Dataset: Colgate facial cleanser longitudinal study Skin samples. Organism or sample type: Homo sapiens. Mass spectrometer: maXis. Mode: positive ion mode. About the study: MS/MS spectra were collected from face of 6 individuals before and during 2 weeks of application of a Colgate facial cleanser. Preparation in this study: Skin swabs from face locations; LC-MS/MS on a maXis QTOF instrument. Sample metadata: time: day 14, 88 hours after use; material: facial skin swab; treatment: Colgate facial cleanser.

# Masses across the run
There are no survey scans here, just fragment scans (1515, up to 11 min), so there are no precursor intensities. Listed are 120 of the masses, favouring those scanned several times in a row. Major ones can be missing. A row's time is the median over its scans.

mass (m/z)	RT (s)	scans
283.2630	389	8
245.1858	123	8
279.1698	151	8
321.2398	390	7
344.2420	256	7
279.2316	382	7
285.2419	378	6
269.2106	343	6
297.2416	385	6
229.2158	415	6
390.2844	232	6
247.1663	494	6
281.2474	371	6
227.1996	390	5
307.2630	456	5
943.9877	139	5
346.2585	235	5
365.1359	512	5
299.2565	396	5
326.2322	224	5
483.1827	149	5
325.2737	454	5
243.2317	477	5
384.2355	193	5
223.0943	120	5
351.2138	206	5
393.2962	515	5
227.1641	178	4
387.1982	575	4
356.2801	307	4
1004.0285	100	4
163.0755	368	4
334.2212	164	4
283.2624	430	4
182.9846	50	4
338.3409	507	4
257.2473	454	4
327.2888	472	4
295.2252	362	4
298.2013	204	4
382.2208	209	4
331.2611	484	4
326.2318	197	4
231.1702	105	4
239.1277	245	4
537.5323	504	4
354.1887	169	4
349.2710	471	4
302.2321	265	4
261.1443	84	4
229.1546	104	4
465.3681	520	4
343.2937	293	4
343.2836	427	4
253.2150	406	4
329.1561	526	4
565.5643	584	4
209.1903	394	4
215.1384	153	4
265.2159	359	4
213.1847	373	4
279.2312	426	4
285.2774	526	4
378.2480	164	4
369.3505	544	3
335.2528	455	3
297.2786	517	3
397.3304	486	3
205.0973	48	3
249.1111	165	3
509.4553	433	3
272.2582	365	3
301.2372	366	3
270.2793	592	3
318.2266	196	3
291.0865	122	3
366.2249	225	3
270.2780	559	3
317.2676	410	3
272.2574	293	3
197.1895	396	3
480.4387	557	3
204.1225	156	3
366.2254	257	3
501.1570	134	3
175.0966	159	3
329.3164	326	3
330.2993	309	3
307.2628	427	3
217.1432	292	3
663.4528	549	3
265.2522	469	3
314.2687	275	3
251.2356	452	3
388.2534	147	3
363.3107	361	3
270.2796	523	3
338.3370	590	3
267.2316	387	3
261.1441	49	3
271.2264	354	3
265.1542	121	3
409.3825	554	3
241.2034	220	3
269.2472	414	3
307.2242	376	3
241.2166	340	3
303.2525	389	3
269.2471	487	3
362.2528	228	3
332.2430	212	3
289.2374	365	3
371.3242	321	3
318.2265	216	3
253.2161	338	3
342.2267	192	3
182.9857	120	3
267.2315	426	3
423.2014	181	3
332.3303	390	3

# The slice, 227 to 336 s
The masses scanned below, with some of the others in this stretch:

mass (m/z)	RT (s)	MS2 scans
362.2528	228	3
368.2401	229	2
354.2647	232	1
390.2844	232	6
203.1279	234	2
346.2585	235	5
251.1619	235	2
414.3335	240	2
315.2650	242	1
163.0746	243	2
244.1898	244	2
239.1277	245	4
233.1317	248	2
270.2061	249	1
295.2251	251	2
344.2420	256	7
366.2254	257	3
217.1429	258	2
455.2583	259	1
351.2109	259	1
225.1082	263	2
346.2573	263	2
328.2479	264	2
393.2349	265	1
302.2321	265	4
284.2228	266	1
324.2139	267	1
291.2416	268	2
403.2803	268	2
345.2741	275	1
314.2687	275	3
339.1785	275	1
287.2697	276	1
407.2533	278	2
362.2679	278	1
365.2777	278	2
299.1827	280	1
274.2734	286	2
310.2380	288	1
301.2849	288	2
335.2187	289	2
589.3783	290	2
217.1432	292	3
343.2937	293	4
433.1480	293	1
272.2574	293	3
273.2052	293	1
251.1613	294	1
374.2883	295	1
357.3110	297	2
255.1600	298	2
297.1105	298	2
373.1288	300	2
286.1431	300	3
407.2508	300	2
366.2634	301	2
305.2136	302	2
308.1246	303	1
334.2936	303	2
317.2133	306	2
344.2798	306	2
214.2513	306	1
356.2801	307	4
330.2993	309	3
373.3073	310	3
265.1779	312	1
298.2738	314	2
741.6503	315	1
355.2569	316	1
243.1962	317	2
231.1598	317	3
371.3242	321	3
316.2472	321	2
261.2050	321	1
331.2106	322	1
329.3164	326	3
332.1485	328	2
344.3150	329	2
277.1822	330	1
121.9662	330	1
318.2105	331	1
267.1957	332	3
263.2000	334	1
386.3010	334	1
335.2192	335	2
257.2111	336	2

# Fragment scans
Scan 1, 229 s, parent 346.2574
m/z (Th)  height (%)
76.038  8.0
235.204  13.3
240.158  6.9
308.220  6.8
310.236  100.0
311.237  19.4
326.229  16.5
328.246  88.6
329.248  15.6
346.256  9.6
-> C18H36NO5+; most likely C18H35NO5 as [M+H]+. No structure assigned.
Peak formulas, by exact mass: 76.038 C2H6NO2+; 235.204 C16H27O+; 310.236 C18H32NO3+ loss of 2 H2O; 328.246 C18H34NO4+ loss of H2O; 346.256 C18H36NO5+ (precursor)
Candidates for C18H35NO5 [M+H]+, with the chance of each: 0.05 CCCCCCC(O)C(O)CCCCCCCC(=O)NCC(=O)O (in silico); 0.04 O=C(O)CNC(=O)CCCCCCCC(O)CCCCCCCO (in silico); 0.04 O=C(O)CNC(=O)CCCCCCCCC(O)CCCCCCO (in silico); 0.87 something else

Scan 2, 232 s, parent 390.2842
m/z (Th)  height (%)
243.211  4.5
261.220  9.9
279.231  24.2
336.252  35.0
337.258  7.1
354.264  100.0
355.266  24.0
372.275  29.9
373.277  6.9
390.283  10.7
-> C20H40NO6+; most likely C20H39NO6 as [M+H]+. No structure assigned. Class: Carboxylic acids and derivatives.
Peak formulas, by exact mass: 243.211 C18H27+; 261.220 C18H29O+; 279.231 C18H31O2+; 336.252 C20H34NO3+ loss of 3 H2O; 354.264 C20H36NO4+ loss of 2 H2O; 372.275 C20H38NO5+ loss of H2O; 390.283 C20H40NO6+ (precursor)
Candidates for C20H39NO6 [M+H]+, with the chance of each: 0.15 O=C(O)CNC(=O)CCCCCCCC(O)C(O)CCCCCCCCO (in silico); 0.03 CCCCCCC(O)CC(O)C(O)CCCCCCCC(=O)NCC(=O)O (in silico); 0.82 something else

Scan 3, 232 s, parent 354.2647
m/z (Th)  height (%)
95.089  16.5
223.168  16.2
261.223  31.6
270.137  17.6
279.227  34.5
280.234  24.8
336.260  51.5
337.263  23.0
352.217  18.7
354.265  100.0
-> Best ion formula, uncertain: C20H36NO4+. Much of the strong signal is not assigned to this ion.

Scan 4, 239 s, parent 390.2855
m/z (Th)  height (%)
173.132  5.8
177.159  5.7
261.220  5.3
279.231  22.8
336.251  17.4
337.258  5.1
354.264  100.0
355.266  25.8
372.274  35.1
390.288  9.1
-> C20H40NO6+; most likely C20H39NO6 as [M+H]+. No structure assigned.
Peak formulas, by exact mass: 173.132 C13H17+; 261.220 C18H29O+; 279.231 C18H31O2+; 337.258 C17H37O6+ loss of C3H3N; 354.264 C20H36NO4+ loss of 2 H2O; 372.274 C20H38NO5+ loss of H2O; 390.288 C20H40NO6+ (precursor)
Candidates for C20H39NO6 [M+H]+, with the chance of each: 0.15 O=C(O)CNC(=O)CCCCCCCC(O)C(O)CCCCCCCCO (in silico); 0.03 CCCCCCC(O)CC(O)C(O)CCCCCCCC(=O)NCC(=O)O (in silico); 0.82 something else

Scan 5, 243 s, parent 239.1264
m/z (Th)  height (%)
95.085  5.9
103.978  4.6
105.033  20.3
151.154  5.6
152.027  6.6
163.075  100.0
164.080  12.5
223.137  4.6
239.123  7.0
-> C13H19O4+; most likely C13H18O4 as [M+H]+. No structure assigned. Class: Benzene and substituted derivatives.
Peak formulas, by exact mass: 95.085 C7H11+; 105.033 C7H5O+; 163.075 C10H11O2+ loss of C3H8O2

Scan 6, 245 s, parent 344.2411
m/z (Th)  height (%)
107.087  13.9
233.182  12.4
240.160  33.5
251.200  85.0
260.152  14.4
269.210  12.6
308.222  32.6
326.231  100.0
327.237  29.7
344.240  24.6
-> Best ion formula, uncertain: C18H34NO5+.
Peak formulas, by exact mass: 240.160 C13H22NO3+; 251.200 C16H27O2+ loss of C2H7NO3; 269.210 C16H29O3+ loss of C2H5NO2; 308.222 C18H30NO3+ loss of 2 H2O; 326.231 C18H32NO4+ loss of H2O; 344.240 C18H34NO5+ (precursor)

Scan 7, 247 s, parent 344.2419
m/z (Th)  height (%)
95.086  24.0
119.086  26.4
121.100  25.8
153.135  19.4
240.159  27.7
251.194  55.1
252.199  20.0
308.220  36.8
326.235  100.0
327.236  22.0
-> The ion is C18H34NO5+.
Peak formulas, by exact mass: 95.086 C7H11+; 119.086 C9H11+; 121.100 C9H13+; 240.159 C13H22NO3+; 308.220 C18H30NO3+ loss of 2 H2O; 326.235 C18H32NO4+ loss of H2O

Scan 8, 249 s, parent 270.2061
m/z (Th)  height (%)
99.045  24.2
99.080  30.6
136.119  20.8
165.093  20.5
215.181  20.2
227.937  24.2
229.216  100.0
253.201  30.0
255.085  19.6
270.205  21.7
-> The ion is C15H28NO3+. This scan alone may not settle the call. Much of the strong signal is not assigned to this ion.

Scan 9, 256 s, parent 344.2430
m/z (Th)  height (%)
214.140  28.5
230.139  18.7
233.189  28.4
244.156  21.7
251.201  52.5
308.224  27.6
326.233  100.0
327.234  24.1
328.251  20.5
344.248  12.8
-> The ion is C18H34NO5+.
Peak formulas, by exact mass: 230.139 C11H20NO4+; 233.189 C16H25O+; 244.156 C12H22NO4+; 251.201 C16H27O2+ loss of C2H7NO3; 308.224 C18H30NO3+ loss of 2 H2O; 326.233 C18H32NO4+ loss of H2O

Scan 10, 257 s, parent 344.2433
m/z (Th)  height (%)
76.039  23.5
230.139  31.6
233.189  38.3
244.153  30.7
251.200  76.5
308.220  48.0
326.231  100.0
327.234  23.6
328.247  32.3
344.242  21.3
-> C18H34NO5+; most likely C18H33NO5 as [M+H]+. No structure assigned.
Peak formulas, by exact mass: 76.039 C2H6NO2+; 230.139 C11H20NO4+; 233.189 C16H25O+; 244.153 C12H22NO4+; 251.200 C16H27O2+ loss of C2H7NO3; 308.220 C18H30NO3+ loss of 2 H2O; 326.231 C18H32NO4+ loss of H2O; 344.242 C18H34NO5+ (precursor)

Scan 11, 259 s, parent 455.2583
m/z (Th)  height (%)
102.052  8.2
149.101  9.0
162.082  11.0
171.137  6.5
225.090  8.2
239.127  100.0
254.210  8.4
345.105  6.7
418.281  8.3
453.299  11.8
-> The ion is C22H40NaO8+. This scan alone may not settle the call.
Peak formulas, by exact mass: 171.137 C10H19O2+

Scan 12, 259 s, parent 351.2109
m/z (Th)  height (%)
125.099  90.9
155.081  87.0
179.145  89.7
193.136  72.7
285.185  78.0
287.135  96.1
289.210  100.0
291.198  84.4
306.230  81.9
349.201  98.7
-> Best ion formula, uncertain: C18H32NaO5+. This ion alone may not settle the call.

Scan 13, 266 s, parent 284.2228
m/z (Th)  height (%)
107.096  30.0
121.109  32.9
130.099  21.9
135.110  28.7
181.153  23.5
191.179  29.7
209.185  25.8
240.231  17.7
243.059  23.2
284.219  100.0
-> The ion is C16H30NO3+. This scan alone may not settle the call.

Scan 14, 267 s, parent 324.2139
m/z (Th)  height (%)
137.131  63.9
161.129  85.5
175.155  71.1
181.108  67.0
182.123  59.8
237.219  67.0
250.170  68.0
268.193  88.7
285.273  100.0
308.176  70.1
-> Not annotated.

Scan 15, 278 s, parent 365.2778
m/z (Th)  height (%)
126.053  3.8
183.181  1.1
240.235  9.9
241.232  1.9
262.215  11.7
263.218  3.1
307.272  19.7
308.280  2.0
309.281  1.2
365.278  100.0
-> Lauramidopropyl betaine, CCCCCCCCCCCC(=O)NCCC[N+](C)(C)CC(=O)[O-] or a close isomer (C19H38N2O3, [M+Na]+).
Peak formulas, by exact mass: 126.053 C4H9NNaO2+; 365.278 C19H38N2NaO3+ (precursor)

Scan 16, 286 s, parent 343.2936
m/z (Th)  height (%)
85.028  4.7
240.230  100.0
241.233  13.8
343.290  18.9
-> The ion is C19H39N2O3+. Class: Carboxylic acids and derivatives.
Peak formulas, by exact mass: 85.028 C4H5O2+; 240.230 C15H30NO+

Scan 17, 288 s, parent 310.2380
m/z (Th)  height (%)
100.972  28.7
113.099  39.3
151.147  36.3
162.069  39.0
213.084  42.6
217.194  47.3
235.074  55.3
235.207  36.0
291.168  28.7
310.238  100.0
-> Losses from the precursor: C2H5NO2 to 235.207.

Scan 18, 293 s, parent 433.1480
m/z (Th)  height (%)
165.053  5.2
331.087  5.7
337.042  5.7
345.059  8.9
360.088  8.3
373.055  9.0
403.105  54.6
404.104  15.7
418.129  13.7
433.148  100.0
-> C22H25O9+; most likely C22H24O9 as [M+H]+. No structure assigned. Class: Flavonoids.
Peak formulas, by exact mass: 165.053 C9H9O3+; 345.059 C17H13O8+ loss of C5H12O; 403.105 C20H19O9+ loss of C2H6; 433.148 C22H25O9+ (precursor)
Candidates for C22H24O9 [M+H]+, with the chance of each: 0.10 Agecorynin C, COc1cc(OC)c(-c2cc(=O)c3c(OC)c(OC)c(OC)c(OC)c3o2)cc1OC; 0.03 COc1cc(-c2oc3c(OC)c(OC)cc(OC)c3c(=O)c2OC)cc(OC)c1OC; 0.87 something else

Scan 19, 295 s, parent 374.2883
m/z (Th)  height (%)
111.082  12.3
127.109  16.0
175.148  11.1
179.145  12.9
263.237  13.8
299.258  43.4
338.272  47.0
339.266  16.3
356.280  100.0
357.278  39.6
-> Best ion formula, uncertain: C20H40NO5+.
Peak formulas, by exact mass: 175.148 C13H19+; 263.237 C18H31O+; 299.258 C18H35O3+ loss of C2H5NO2; 356.280 C20H38NO4+ loss of H2O

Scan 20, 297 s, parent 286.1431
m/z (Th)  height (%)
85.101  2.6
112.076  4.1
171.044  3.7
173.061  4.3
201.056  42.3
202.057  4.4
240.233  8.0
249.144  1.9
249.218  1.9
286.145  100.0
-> C17H19NO3, [M+H]+: Piperine or an isomer (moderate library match). O=C(C=CC=Cc1ccc2c(c1)OCO2)N1CCCCC1. Class: Alkaloids and derivatives.
Peak formulas, by exact mass: 112.076 C6H10NO+; 171.044 C11H7O2+; 173.061 C11H9O2+; 201.056 C12H9O3+ loss of C5H11N; 286.145 C17H20NO3+ (precursor)

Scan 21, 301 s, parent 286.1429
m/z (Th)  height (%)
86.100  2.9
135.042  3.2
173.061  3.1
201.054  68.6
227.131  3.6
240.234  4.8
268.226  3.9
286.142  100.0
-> The ion is C17H20NO3+. Class: Benzodioxoles.
Peak formulas, by exact mass: 173.061 C11H9O2+; 201.054 C12H9O3+ loss of C5H11N; 286.142 C17H20NO3+ (precursor)

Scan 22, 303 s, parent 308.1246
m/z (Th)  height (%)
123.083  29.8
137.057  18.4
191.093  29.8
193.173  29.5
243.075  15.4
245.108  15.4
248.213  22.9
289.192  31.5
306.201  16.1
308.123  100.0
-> Elutes with scan 20, and together they fit one molecule, C17H19NO3, as [M+H]+ there and [M+Na]+ here. The ion is then C17H19NNaO3+.

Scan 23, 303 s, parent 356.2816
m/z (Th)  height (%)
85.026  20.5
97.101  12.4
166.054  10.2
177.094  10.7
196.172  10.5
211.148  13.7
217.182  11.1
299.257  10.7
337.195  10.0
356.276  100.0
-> Best ion formula, uncertain: C20H38NO4+. This scan alone may not settle the call.

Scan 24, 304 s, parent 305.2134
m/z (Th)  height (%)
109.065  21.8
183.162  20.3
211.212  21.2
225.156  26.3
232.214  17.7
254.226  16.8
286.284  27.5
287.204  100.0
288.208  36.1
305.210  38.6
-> Best ion formula, uncertain: C16H33O3S+. This scan alone may not settle the call.

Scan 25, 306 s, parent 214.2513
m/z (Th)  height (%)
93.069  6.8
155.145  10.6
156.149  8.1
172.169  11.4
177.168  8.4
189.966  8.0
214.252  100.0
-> Best ion formula, uncertain: C14H32N+. This scan alone may not settle the call.

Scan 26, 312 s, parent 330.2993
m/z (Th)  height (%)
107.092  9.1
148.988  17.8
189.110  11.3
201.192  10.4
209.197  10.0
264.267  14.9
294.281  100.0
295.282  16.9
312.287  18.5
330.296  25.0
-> The ion is C19H40NO3+.
Peak formulas, by exact mass: 264.267 C18H34N+; 294.281 C19H36NO+ loss of 2 H2O; 312.287 C19H38NO2+ loss of H2O; 330.296 C19H40NO3+ (precursor)

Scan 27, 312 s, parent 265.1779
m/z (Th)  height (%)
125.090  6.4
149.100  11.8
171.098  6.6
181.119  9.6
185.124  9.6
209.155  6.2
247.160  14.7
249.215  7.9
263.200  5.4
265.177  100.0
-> Best ion formula, uncertain: C12H29N2S2+. This scan alone may not settle the call.

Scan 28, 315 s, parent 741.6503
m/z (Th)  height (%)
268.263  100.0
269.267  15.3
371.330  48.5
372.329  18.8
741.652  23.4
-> Best ion formula, uncertain: C42H85N4O6+.
Peak formulas, by exact mass: 268.263 C17H34NO+; 371.330 C26H43O+; 741.652 C42H85N4O6+ (precursor)

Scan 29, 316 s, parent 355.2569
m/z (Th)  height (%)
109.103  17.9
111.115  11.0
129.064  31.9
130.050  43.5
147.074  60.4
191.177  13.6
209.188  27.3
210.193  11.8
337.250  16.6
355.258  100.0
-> The ion is C19H35N2O4+.

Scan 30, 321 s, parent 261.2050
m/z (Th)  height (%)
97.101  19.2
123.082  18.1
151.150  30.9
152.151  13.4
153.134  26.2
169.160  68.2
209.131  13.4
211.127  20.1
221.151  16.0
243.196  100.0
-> The ion is C14H29O4+. This scan alone may not settle the call.

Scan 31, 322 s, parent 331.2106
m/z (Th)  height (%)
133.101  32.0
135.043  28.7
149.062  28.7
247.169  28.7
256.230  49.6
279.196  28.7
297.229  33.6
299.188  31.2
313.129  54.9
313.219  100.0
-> Small ions: 133.101 C10H13+.

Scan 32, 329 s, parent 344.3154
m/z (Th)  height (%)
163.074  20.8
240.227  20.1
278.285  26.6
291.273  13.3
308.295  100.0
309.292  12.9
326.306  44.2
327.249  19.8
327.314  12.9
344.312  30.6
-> The ion is C20H42NO3+.
Peak formulas, by exact mass: 278.285 C19H36N+; 308.295 C20H38NO+ loss of 2 H2O; 326.306 C20H40NO2+ loss of H2O; 344.312 C20H42NO3+ (precursor)

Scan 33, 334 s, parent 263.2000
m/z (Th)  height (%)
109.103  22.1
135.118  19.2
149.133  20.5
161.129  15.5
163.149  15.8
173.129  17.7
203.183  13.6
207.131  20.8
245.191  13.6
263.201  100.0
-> The ion is C17H27O2+.

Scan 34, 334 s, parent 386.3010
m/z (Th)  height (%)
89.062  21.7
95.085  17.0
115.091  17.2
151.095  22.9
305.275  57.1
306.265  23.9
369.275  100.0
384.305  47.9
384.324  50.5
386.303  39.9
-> Best ion formula, uncertain: C20H40N3O4+. This scan alone may not settle the call. Much of the strong signal is not assigned to this ion.

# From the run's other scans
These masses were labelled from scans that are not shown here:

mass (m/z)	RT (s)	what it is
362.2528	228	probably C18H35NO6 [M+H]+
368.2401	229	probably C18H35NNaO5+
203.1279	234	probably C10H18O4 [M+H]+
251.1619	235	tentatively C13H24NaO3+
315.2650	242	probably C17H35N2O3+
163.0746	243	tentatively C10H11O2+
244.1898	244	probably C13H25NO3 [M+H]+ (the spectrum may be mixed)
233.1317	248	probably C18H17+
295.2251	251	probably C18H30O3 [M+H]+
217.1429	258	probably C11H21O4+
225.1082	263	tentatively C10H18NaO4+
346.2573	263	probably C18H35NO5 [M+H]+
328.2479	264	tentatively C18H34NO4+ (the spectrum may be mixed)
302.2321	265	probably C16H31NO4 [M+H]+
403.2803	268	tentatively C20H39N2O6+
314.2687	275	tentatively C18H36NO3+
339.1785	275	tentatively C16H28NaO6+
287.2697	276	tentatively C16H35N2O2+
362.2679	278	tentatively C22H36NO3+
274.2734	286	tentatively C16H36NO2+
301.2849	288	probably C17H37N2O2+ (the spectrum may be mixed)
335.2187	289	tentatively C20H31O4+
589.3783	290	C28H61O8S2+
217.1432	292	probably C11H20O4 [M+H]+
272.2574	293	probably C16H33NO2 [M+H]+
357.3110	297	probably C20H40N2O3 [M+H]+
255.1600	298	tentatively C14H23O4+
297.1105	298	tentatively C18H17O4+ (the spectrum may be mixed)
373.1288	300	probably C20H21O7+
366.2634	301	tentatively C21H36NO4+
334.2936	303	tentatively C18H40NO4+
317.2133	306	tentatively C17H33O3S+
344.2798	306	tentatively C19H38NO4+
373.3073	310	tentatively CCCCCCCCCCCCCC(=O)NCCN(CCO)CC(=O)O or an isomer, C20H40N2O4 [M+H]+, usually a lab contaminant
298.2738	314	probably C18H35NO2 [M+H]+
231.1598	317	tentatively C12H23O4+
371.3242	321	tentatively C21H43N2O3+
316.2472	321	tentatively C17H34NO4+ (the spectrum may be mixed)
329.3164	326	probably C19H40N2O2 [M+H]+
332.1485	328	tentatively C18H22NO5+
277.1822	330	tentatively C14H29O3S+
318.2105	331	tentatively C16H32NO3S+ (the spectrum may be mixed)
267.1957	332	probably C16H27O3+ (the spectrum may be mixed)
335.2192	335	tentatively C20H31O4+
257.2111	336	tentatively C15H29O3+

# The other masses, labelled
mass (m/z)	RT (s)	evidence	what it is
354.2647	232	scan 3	tentatively C20H36NO4+ (the spectrum may be mixed)
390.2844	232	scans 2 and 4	probably C20H39NO6 [M+H]+
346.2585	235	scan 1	probably C18H35NO5 [M+H]+
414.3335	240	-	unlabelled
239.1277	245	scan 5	probably C13H18O4 [M+H]+
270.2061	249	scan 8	probably C15H28NO3+ (the spectrum may be mixed)
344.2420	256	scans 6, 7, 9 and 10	probably C18H33NO5 [M+H]+
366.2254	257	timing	probably [M+Na]+ of the molecule that gives 344.2420 (C18H33NO5)
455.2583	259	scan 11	probably C22H40NaO8+
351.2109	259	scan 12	tentatively C18H32NaO5+
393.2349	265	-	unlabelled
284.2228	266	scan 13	probably C16H30NO3+
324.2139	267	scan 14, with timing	probably [M+Na]+ of the molecule that gives 302.2321 (C16H31NO4)
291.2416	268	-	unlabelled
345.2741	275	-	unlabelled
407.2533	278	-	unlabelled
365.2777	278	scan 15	Lauramidopropyl betaine or an isomer, C19H38N2O3 [M+Na]+, usually a lab contaminant
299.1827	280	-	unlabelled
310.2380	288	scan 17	unlabelled
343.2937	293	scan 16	C19H39N2O3+
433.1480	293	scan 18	probably C22H24O9 [M+H]+
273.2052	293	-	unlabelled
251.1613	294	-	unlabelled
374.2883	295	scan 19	tentatively C20H40NO5+
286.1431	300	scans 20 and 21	tentatively Piperine or an isomer, C17H19NO3 [M+H]+
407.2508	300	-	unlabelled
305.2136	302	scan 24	tentatively C16H33O3S+
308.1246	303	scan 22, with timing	probably [M+Na]+ of the molecule that gives 286.1431 (tentatively Piperine or an isomer)
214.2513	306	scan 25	tentatively C14H32N+
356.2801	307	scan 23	tentatively C20H38NO4+
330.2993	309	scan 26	C19H40NO3+
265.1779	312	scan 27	tentatively C12H29N2S2+
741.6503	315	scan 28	tentatively C42H85N4O6+
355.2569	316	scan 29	probably C19H35N2O4+
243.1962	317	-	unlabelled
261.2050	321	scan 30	probably C14H29O4+
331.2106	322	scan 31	unlabelled
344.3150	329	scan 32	C20H42NO3+
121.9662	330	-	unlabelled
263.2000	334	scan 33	probably C17H27O2+
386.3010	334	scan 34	tentatively C20H40N3O4+ (the spectrum may be mixed)

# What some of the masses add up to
- At 256 s, 2 masses probably come from one molecule, C18H33NO5: 344.2420 [M+H]+ and 366.2254 [M+Na]+.
- At 265 s, 2 masses probably come from one molecule, C16H31NO4: 302.2321 [M+H]+ and 324.2139 [M+Na]+.
- At 300 s, 2 masses probably come from one molecule, tentatively Piperine or an isomer (C17H19NO3): 286.1431 [M+H]+ and 308.1246 [M+Na]+.